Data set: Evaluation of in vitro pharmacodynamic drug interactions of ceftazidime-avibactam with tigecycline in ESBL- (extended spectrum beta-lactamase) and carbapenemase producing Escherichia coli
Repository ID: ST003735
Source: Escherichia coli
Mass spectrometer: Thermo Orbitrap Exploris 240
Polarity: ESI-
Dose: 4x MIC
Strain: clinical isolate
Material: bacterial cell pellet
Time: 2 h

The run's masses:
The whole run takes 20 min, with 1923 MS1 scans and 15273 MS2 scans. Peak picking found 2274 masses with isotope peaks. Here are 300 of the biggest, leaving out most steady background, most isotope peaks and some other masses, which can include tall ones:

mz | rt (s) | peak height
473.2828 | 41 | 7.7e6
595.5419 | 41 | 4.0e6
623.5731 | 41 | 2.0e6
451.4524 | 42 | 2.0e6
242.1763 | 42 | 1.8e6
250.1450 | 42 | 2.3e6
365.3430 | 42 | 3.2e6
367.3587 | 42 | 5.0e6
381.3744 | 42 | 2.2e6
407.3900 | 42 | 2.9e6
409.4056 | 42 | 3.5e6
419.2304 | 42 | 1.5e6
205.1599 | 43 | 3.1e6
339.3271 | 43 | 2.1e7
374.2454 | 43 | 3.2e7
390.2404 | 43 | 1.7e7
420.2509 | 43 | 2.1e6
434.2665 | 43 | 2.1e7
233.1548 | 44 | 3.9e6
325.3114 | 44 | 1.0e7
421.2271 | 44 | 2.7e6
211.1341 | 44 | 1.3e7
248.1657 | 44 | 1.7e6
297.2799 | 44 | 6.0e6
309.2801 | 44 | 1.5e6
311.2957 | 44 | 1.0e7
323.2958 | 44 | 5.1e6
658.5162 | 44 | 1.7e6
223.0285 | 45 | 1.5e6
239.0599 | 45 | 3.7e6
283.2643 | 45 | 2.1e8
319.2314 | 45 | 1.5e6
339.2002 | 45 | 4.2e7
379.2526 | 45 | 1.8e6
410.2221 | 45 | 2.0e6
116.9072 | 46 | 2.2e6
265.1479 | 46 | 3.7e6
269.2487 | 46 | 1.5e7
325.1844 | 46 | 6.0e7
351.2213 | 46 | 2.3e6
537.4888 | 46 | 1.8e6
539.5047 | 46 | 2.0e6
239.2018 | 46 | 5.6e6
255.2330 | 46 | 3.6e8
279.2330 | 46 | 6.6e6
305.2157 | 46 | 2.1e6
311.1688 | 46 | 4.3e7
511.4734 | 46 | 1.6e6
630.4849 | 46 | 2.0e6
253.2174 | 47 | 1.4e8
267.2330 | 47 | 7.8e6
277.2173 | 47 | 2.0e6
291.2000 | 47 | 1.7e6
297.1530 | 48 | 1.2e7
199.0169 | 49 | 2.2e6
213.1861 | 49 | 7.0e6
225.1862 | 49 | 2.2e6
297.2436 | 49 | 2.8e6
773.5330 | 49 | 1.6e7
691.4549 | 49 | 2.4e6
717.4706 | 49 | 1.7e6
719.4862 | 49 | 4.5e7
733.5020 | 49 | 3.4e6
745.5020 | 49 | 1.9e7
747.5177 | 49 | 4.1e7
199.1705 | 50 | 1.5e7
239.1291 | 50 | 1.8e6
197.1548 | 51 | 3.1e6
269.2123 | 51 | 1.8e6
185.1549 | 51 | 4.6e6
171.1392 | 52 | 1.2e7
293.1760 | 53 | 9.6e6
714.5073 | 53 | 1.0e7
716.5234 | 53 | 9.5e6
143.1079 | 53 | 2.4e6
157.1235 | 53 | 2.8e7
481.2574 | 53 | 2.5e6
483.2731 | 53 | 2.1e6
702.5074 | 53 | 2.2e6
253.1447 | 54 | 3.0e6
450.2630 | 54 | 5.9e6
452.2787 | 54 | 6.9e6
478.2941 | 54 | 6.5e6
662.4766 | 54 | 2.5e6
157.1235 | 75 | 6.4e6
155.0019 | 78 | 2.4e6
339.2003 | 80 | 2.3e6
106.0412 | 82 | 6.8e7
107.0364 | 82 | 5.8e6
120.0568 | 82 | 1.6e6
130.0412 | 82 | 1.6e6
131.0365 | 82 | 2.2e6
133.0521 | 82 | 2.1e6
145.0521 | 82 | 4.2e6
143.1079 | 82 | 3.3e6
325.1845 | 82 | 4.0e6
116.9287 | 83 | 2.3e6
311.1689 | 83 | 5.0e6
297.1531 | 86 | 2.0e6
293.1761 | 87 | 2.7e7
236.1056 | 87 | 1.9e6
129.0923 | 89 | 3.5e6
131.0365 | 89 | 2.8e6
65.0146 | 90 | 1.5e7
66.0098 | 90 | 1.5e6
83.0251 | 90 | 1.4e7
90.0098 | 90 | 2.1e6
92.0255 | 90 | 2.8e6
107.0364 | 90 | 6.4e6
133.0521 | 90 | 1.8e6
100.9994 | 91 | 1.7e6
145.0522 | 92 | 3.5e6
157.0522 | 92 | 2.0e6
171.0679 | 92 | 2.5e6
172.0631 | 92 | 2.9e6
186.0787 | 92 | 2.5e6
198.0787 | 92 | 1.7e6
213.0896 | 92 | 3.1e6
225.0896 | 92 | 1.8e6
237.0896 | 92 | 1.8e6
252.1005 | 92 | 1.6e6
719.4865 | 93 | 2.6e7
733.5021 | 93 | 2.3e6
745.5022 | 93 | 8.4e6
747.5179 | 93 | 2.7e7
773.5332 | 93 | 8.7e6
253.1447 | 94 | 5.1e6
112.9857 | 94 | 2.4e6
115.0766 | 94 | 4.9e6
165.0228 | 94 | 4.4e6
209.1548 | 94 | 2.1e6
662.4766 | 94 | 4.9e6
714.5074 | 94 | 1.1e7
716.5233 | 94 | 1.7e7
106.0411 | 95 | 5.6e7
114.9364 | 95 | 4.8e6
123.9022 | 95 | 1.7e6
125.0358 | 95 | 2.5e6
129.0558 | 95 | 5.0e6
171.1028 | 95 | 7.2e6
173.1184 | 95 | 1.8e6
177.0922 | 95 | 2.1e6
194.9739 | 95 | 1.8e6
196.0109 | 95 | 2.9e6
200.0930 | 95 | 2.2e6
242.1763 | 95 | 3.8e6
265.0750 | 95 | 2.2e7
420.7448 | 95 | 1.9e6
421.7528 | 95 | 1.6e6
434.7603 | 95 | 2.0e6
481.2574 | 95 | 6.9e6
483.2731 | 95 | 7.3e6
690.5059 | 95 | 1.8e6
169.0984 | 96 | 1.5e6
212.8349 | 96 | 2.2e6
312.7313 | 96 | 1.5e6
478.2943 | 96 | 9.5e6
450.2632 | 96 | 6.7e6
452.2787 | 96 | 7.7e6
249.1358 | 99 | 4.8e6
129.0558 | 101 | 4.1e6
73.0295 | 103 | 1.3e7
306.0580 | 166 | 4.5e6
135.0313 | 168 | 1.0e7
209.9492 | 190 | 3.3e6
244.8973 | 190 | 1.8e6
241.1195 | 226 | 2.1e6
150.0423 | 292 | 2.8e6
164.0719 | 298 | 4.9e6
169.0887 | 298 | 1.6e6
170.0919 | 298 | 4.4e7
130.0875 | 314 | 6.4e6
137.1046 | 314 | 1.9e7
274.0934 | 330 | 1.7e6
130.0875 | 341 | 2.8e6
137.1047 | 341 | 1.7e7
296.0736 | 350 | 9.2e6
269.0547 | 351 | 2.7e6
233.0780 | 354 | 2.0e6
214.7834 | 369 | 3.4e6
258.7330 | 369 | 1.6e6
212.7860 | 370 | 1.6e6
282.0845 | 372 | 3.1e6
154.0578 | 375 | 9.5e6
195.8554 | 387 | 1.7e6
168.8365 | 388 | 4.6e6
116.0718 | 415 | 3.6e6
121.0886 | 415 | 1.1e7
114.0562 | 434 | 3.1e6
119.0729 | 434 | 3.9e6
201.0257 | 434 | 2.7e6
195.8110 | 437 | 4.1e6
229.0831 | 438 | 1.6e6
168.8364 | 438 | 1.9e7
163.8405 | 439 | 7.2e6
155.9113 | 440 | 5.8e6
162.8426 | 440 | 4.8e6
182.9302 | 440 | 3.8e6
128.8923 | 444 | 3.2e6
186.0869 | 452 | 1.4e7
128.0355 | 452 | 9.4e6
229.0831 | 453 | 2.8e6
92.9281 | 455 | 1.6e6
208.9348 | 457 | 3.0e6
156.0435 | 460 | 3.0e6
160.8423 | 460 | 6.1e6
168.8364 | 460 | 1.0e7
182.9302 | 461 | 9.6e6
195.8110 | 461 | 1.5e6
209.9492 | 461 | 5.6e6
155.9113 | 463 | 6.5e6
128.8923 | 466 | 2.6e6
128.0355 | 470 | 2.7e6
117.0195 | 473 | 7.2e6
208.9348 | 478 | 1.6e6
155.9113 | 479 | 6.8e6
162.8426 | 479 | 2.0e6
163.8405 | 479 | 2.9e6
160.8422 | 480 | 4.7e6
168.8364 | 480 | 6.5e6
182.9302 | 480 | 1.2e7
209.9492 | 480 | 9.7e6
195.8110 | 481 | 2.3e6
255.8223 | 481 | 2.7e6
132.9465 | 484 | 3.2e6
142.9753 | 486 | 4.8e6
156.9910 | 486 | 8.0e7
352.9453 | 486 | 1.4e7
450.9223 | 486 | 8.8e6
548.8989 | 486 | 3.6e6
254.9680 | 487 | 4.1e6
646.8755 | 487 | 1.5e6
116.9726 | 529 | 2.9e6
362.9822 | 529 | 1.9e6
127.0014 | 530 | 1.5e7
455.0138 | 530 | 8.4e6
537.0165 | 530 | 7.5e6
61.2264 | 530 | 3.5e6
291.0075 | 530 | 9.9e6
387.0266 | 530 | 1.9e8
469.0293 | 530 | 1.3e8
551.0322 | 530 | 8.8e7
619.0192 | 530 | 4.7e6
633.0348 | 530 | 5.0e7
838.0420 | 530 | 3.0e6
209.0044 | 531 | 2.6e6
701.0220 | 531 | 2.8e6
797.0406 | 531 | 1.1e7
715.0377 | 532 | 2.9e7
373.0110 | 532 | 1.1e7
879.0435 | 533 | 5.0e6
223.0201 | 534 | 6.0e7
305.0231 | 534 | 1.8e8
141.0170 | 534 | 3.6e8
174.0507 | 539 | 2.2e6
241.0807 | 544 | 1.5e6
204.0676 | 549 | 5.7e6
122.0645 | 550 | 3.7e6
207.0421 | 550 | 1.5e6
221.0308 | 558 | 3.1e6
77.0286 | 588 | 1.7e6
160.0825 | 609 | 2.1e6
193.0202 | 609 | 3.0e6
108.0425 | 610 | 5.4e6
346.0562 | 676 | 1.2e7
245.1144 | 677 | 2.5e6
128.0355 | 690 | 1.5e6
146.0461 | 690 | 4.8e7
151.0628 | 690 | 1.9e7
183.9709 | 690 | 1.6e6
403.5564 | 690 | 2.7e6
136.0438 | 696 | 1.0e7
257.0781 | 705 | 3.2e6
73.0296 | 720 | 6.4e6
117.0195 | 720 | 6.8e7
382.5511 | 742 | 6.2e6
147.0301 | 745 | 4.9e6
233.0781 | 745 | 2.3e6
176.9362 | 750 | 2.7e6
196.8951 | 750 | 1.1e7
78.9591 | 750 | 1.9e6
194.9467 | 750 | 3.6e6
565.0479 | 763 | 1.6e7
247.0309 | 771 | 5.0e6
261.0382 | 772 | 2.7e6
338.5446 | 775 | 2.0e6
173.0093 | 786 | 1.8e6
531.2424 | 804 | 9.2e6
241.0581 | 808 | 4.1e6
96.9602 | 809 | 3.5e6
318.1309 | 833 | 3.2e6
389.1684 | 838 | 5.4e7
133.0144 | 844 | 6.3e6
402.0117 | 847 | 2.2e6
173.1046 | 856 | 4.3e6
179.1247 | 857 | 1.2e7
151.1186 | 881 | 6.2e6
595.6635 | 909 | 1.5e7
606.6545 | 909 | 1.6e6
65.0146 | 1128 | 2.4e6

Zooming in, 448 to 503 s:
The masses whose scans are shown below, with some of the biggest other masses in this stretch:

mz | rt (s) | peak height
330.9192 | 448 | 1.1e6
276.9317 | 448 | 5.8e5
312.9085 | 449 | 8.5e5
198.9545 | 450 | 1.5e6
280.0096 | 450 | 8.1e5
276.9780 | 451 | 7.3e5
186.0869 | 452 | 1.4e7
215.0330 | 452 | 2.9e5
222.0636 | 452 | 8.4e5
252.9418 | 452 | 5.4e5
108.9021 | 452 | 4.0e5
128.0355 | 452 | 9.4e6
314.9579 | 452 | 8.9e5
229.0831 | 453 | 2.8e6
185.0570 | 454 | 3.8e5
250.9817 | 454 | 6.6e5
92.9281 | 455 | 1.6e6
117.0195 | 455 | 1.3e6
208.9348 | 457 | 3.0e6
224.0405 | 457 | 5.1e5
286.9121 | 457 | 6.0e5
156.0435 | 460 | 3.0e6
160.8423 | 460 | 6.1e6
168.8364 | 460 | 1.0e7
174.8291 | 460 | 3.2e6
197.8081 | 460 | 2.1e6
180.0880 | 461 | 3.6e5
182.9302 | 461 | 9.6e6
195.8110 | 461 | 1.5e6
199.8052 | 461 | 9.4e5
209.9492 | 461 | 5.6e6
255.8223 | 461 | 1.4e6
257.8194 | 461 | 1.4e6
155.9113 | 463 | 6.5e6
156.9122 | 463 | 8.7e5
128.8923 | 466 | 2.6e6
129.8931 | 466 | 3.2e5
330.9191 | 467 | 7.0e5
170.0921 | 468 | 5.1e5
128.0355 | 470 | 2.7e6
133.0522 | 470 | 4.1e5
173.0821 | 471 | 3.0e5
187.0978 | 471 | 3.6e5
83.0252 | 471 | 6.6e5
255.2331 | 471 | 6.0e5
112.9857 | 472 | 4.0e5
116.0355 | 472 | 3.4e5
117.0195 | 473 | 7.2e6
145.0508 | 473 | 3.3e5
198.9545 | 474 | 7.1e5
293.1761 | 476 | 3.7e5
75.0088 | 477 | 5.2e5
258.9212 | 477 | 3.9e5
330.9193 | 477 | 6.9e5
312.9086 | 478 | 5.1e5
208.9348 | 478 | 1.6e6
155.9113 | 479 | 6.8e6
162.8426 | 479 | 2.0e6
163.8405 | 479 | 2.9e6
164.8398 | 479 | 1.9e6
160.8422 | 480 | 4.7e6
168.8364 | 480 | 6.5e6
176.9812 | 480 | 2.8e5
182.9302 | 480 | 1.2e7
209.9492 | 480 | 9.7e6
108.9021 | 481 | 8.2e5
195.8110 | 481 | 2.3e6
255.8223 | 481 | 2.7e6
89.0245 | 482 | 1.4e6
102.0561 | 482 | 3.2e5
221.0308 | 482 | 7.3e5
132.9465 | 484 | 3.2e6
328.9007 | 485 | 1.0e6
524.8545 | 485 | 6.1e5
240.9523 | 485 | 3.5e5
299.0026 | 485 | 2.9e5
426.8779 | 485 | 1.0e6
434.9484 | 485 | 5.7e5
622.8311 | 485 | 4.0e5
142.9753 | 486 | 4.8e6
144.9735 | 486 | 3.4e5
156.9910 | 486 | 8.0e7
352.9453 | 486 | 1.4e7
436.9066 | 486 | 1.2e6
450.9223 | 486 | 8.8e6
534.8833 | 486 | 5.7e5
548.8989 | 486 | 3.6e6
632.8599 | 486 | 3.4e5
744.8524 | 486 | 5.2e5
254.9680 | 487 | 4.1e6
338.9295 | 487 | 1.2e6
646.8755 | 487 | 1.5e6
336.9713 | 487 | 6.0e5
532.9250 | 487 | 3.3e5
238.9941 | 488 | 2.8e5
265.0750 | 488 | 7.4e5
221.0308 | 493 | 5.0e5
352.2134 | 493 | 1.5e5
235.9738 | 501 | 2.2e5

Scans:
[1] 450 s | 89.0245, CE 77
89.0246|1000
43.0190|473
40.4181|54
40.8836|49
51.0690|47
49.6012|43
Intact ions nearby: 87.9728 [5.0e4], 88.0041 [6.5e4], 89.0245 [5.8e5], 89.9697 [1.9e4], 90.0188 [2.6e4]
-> Neutral losses: CH2O2 to 43.0190. Composition C3H5O3-; not identified further. This scan alone may not settle the call.

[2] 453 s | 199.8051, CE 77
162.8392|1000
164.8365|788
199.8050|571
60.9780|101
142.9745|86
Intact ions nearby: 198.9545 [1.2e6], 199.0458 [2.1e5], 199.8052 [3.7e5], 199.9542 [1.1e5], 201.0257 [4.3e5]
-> Likely inorganic or metal-containing ion.

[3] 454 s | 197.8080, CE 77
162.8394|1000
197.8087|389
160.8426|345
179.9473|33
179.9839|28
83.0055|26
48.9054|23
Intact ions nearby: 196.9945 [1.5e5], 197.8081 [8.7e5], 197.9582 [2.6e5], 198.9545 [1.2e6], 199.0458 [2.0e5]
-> Likely inorganic or metal-containing ion.

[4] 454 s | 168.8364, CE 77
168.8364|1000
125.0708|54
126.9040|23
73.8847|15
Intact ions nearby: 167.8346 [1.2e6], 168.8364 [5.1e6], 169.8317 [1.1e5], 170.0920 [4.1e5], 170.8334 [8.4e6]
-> Likely inorganic or metal-containing ion. This scan alone may not settle the call.

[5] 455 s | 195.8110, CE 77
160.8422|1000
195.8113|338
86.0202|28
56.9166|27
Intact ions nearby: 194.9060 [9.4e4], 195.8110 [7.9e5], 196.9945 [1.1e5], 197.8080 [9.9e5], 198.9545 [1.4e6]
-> Likely inorganic or metal-containing ion. This scan alone may not settle the call.

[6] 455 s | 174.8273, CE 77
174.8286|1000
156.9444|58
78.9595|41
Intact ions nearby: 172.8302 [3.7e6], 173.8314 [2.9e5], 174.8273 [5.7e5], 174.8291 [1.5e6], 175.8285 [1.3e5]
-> Likely inorganic or metal-containing ion. This scan alone may not settle the call.

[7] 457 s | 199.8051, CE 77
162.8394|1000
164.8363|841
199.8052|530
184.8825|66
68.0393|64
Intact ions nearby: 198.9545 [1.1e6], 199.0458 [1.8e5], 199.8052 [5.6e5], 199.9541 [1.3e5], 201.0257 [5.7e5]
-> Likely inorganic or metal-containing ion. This scan alone may not settle the call.

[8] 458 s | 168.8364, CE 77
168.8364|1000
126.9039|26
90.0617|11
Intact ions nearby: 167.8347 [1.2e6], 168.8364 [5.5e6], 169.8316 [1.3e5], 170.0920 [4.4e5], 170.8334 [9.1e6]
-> Likely inorganic or metal-containing ion. This scan alone may not settle the call.

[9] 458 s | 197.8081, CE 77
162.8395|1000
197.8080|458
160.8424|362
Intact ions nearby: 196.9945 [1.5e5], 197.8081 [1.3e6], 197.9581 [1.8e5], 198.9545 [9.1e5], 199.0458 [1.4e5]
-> Likely inorganic or metal-containing ion. This scan alone may not settle the call.

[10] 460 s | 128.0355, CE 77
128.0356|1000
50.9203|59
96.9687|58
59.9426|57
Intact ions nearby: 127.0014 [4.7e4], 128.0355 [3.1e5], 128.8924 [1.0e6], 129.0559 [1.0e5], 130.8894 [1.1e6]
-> Ion formula probably C5H6NO3-.

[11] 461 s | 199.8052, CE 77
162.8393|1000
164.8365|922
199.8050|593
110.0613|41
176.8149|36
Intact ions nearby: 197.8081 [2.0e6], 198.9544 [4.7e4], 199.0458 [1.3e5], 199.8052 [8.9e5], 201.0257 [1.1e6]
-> Likely inorganic or metal-containing ion. This scan alone may not settle the call.

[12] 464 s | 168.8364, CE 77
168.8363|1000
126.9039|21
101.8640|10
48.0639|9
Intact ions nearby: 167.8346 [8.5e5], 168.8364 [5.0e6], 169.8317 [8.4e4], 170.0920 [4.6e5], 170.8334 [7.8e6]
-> Likely inorganic or metal-containing ion. This scan alone may not settle the call.

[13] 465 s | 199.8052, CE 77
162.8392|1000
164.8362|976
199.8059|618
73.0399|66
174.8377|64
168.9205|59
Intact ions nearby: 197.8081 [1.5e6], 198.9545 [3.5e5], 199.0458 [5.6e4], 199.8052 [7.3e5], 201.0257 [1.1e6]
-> Likely inorganic or metal-containing ion.

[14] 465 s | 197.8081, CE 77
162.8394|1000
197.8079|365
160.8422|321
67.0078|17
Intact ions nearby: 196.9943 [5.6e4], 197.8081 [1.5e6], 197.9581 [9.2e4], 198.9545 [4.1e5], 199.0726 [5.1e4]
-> Likely inorganic or metal-containing ion. This scan alone may not settle the call.

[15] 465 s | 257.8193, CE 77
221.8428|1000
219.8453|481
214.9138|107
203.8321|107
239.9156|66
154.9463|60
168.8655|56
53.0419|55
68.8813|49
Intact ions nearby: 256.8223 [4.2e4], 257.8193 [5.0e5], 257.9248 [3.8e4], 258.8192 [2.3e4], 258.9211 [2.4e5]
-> Likely inorganic or metal-containing ion.

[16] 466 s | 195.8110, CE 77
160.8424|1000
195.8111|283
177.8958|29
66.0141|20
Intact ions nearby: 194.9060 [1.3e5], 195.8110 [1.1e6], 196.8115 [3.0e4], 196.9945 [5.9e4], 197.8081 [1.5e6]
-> Likely inorganic or metal-containing ion. This scan alone may not settle the call.

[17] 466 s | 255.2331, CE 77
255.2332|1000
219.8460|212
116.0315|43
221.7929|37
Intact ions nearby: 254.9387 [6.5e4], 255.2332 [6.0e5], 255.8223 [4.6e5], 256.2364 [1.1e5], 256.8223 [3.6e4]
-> Composition C16H31O2-; not identified further.

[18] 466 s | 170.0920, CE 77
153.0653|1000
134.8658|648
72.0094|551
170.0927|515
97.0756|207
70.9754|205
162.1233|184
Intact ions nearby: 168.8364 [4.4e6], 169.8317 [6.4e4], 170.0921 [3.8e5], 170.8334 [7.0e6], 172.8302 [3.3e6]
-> Neutral losses: NH3 to 153.0653. No confident formula. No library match.

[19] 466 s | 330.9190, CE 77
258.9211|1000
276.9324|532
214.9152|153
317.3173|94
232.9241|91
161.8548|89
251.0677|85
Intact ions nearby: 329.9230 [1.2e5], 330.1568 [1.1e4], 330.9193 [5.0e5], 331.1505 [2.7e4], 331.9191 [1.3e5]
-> Likely inorganic or metal-containing ion.

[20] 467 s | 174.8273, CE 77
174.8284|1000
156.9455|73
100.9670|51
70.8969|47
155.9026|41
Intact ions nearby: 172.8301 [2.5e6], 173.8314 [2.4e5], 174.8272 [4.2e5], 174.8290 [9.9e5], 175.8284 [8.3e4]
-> Likely inorganic or metal-containing ion.

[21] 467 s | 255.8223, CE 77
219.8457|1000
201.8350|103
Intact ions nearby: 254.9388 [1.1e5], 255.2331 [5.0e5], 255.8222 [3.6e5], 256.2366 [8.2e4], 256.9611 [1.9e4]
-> Likely inorganic or metal-containing ion.

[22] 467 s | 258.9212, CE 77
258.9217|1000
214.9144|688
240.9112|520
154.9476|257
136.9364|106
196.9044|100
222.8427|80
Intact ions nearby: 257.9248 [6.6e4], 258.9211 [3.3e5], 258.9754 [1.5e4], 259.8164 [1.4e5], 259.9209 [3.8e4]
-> Likely inorganic or metal-containing ion.

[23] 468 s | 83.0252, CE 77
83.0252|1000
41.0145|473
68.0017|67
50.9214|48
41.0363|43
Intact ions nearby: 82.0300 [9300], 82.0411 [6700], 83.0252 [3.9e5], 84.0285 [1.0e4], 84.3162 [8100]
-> Neutral losses: C2H2O to 41.0145. Ion C3H3N2O-, likely [M-H]- of C3H4N2O; structure open.
Possible structures for C3H4N2O [M-H]- (probability): 28% 1,3-Dihydroimidazol-2-one, O=c1[nH]cc[nH]1; 4% Cyanoacetamide, N#CCC(N)=O; 68% none of these

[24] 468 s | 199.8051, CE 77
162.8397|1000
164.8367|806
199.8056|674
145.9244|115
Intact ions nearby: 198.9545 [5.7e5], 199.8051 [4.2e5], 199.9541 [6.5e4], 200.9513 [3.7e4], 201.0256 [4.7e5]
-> Likely inorganic or metal-containing ion. This scan alone may not settle the call.

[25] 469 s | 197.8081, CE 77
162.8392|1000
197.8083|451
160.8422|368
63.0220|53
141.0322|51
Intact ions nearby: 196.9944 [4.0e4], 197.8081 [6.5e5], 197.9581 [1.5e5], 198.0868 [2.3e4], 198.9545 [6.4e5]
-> Likely inorganic or metal-containing ion. This scan alone may not settle the call.

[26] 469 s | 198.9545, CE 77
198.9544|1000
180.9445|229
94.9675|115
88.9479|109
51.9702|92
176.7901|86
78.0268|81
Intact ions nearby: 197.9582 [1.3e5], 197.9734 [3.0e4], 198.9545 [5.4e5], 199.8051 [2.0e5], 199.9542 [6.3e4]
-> Likely inorganic or metal-containing ion.

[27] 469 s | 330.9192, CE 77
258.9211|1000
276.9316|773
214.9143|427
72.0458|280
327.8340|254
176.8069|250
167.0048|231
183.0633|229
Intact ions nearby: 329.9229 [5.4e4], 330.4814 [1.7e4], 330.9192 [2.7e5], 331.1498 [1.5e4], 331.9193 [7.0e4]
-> Likely inorganic or metal-containing ion.

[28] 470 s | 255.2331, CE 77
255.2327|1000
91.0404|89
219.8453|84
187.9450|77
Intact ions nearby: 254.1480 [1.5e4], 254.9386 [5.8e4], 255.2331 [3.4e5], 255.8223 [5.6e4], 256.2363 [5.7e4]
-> Composition C16H31O2-; not identified further.

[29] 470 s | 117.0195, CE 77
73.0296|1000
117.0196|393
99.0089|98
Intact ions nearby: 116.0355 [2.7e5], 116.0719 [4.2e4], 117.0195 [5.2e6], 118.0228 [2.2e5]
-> Neutral losses: CO2 to 73.0296. Tentatively Succinic acid, O=C(O)CCC(=O)O (C4H6O4, [M-H]-).
Possible structures for C4H6O4 [M-H]- (probability): 50% Succinic acid, O=C(O)CCC(=O)O; 50% none of these

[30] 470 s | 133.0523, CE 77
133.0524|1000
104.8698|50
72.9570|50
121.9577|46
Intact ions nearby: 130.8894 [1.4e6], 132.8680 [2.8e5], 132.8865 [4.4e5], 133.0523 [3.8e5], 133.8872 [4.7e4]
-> Ion formula probably C6H5N4-. The spectrum may be mixed.

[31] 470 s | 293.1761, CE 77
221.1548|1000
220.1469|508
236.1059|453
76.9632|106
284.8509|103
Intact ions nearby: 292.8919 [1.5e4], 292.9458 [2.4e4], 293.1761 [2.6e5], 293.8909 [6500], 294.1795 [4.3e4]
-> Candidate ion formulas, none certain: C17H25O4-, score 0.90. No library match.

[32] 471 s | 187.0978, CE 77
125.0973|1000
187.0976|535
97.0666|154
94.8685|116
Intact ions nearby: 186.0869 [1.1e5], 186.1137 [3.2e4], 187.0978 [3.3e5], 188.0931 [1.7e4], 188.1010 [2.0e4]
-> Peaks explained: 125.0973 C8H13O-, 97.0666 C6H9O-. Ion C9H15O4-, likely [M-H]- of C9H16O4; structure open.
Possible structures for C9H16O4 [M-H]- (probability): 48% Azelaic acid, O=C(O)CCCCCCCC(=O)O; 3% CC1(C)CC(O)C(O)C(C(=O)O)C1 (in silico); 49% none of these

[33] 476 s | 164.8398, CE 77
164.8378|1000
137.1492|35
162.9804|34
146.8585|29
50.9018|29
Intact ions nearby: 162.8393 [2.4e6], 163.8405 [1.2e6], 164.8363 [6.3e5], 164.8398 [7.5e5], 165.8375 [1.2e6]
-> Likely inorganic or metal-containing ion. The spectrum may be mixed.

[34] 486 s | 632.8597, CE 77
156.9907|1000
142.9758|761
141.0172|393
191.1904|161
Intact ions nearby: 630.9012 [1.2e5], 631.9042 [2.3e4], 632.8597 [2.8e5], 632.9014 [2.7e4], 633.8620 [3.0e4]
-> Reads as salt cluster ion (C10H17O14SCl2Na4K2-).

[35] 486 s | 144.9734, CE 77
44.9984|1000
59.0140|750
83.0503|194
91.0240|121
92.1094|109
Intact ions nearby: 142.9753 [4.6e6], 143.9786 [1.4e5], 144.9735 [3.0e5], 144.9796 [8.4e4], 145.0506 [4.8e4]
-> No confident formula. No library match.

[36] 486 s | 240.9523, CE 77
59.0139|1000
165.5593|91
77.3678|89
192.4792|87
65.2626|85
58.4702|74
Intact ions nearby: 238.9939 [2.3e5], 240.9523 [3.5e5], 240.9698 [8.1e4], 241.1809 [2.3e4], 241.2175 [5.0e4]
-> Reads as salt cluster ion (C5H7O6K2-). This scan alone may not settle the call.

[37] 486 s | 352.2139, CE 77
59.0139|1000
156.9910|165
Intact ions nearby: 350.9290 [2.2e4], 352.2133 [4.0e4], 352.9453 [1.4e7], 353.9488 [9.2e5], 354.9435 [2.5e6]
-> Ion formula probably C19H30NO5-. This scan alone may not settle the call.
Possible structures for C18H29NO3 [M+HCOO]- (probability): 21% Fawcettiine (beta-Lofoline), CC(=O)OC1CC2C(O)C(C)CC34C1CCCN3CCCC24; 79% none of these

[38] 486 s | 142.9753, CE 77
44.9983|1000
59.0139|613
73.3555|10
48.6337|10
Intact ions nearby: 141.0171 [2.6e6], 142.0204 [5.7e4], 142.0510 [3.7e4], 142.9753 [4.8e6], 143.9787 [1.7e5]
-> Reads as salt cluster ion (C3H4O4K-).

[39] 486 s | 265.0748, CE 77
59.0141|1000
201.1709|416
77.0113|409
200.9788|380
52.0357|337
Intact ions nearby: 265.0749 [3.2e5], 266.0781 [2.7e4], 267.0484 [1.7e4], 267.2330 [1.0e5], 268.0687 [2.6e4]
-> Ion formula probably C10H17O6S-. This scan alone may not settle the call. Some main peaks are unassigned, so the spectrum may be mixed.

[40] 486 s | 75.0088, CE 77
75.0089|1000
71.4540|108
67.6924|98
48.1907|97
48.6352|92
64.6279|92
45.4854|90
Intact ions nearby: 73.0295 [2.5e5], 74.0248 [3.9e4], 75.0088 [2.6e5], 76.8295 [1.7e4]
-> Composition C2H3O3-; not identified further. This scan alone may not settle the call.

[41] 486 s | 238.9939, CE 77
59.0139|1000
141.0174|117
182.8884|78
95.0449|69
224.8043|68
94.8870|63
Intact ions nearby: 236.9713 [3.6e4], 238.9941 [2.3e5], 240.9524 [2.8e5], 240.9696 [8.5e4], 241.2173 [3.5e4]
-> Neutral losses: H3PO4 to 141.0174. Reads as salt cluster ion (C4H9O8PNa-). This scan alone may not settle the call.

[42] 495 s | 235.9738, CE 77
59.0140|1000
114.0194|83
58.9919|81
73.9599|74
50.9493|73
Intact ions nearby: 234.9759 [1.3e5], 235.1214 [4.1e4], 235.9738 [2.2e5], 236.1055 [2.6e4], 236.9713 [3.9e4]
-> No confident formula. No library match.

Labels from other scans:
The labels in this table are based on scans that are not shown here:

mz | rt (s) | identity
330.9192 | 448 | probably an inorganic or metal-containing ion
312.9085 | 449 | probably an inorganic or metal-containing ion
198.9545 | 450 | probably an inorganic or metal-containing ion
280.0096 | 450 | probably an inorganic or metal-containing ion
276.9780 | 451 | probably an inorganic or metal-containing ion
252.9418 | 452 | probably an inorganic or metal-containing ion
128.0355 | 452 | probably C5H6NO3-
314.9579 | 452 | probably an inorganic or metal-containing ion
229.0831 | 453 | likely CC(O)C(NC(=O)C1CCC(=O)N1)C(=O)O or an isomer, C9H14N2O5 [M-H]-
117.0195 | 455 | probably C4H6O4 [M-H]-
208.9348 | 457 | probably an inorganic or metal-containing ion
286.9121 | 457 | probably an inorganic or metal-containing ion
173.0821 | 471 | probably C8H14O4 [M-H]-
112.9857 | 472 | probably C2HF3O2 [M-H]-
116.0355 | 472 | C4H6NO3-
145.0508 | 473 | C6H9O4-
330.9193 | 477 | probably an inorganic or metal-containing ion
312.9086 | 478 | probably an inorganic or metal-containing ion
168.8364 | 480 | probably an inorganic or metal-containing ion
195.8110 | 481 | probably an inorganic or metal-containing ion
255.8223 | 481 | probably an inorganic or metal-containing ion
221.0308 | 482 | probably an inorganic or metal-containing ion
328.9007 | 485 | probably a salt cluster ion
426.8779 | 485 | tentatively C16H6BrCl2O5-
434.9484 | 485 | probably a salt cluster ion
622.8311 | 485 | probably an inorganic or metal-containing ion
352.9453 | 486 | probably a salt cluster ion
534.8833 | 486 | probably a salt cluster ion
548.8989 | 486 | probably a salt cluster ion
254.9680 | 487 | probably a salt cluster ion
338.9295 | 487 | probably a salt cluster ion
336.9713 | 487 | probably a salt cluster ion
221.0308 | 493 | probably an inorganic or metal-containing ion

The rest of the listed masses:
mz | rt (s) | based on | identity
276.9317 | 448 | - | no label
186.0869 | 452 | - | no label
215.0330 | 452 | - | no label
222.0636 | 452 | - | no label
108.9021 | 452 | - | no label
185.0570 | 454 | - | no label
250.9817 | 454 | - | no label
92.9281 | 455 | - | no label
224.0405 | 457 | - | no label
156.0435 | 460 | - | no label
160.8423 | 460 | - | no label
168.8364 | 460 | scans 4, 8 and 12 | probably an inorganic or metal-containing ion
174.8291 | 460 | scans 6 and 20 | probably an inorganic or metal-containing ion
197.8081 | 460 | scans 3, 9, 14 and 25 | probably an inorganic or metal-containing ion
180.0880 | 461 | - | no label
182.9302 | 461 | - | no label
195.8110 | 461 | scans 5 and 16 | probably an inorganic or metal-containing ion
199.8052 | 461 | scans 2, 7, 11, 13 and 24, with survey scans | probably an isotope peak of 197.8081
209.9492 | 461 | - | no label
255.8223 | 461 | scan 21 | probably an inorganic or metal-containing ion
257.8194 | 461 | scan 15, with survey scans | probably an isotope peak of 255.8223
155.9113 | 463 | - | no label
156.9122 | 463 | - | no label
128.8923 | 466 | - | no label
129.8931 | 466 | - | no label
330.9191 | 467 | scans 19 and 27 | probably an inorganic or metal-containing ion
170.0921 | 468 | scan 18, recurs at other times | no label (perhaps background, or a peak's tail)
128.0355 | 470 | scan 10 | tentatively C5H6NO3-
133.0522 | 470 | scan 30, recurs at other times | tentatively C6H5N4- (the spectrum may be mixed) (perhaps background, or a peak's tail)
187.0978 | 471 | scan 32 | probably C9H16O4 [M-H]-
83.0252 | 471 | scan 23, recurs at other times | probably C3H4N2O [M-H]- (perhaps background, or a peak's tail)
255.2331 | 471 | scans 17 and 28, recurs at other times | probably C16H31O2- (perhaps background, or a peak's tail)
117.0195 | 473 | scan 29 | tentatively Succinic acid, C4H6O4 [M-H]-
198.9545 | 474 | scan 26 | probably an inorganic or metal-containing ion
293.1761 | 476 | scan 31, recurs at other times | no label (perhaps background, or a peak's tail)
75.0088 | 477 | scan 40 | probably C2H3O3-
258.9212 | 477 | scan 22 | probably an inorganic or metal-containing ion
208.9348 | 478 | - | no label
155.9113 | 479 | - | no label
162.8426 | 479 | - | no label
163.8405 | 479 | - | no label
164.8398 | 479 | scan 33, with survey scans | probably an isotope peak of 162.8426
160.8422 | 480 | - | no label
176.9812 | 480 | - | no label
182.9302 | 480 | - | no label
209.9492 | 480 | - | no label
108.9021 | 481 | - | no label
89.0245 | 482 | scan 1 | probably C3H5O3-
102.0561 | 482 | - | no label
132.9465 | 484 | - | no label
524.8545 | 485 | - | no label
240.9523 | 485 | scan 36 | probably a salt cluster ion
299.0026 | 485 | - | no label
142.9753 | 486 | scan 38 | probably a salt cluster ion
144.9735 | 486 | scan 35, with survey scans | probably an isotope peak of 142.9753
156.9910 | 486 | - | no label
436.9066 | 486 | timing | probably [M+HCOO]- of the molecule that gives 426.8779 (tentatively C16H6BrClO5)
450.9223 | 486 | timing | probably [M+CH3COO]- of the molecule that gives 426.8779 (tentatively C16H6BrClO5)
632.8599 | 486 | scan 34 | probably a salt cluster ion
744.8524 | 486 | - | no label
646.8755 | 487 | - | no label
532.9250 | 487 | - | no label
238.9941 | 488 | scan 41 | probably a salt cluster ion
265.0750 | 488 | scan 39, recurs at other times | tentatively C10H17O6S- (the spectrum may be mixed) (perhaps background, or a peak's tail)
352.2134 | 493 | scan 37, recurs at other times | tentatively C19H30NO5- (perhaps background, or a peak's tail)
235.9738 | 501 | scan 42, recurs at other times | no label (perhaps background, or a peak's tail)

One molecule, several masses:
- At 485 s, 3 masses probably come from one molecule, C16H6BrClO5: 426.8779 [M+Cl]-, 436.9066 [M+HCOO]- and 450.9223 [M+CH3COO]-.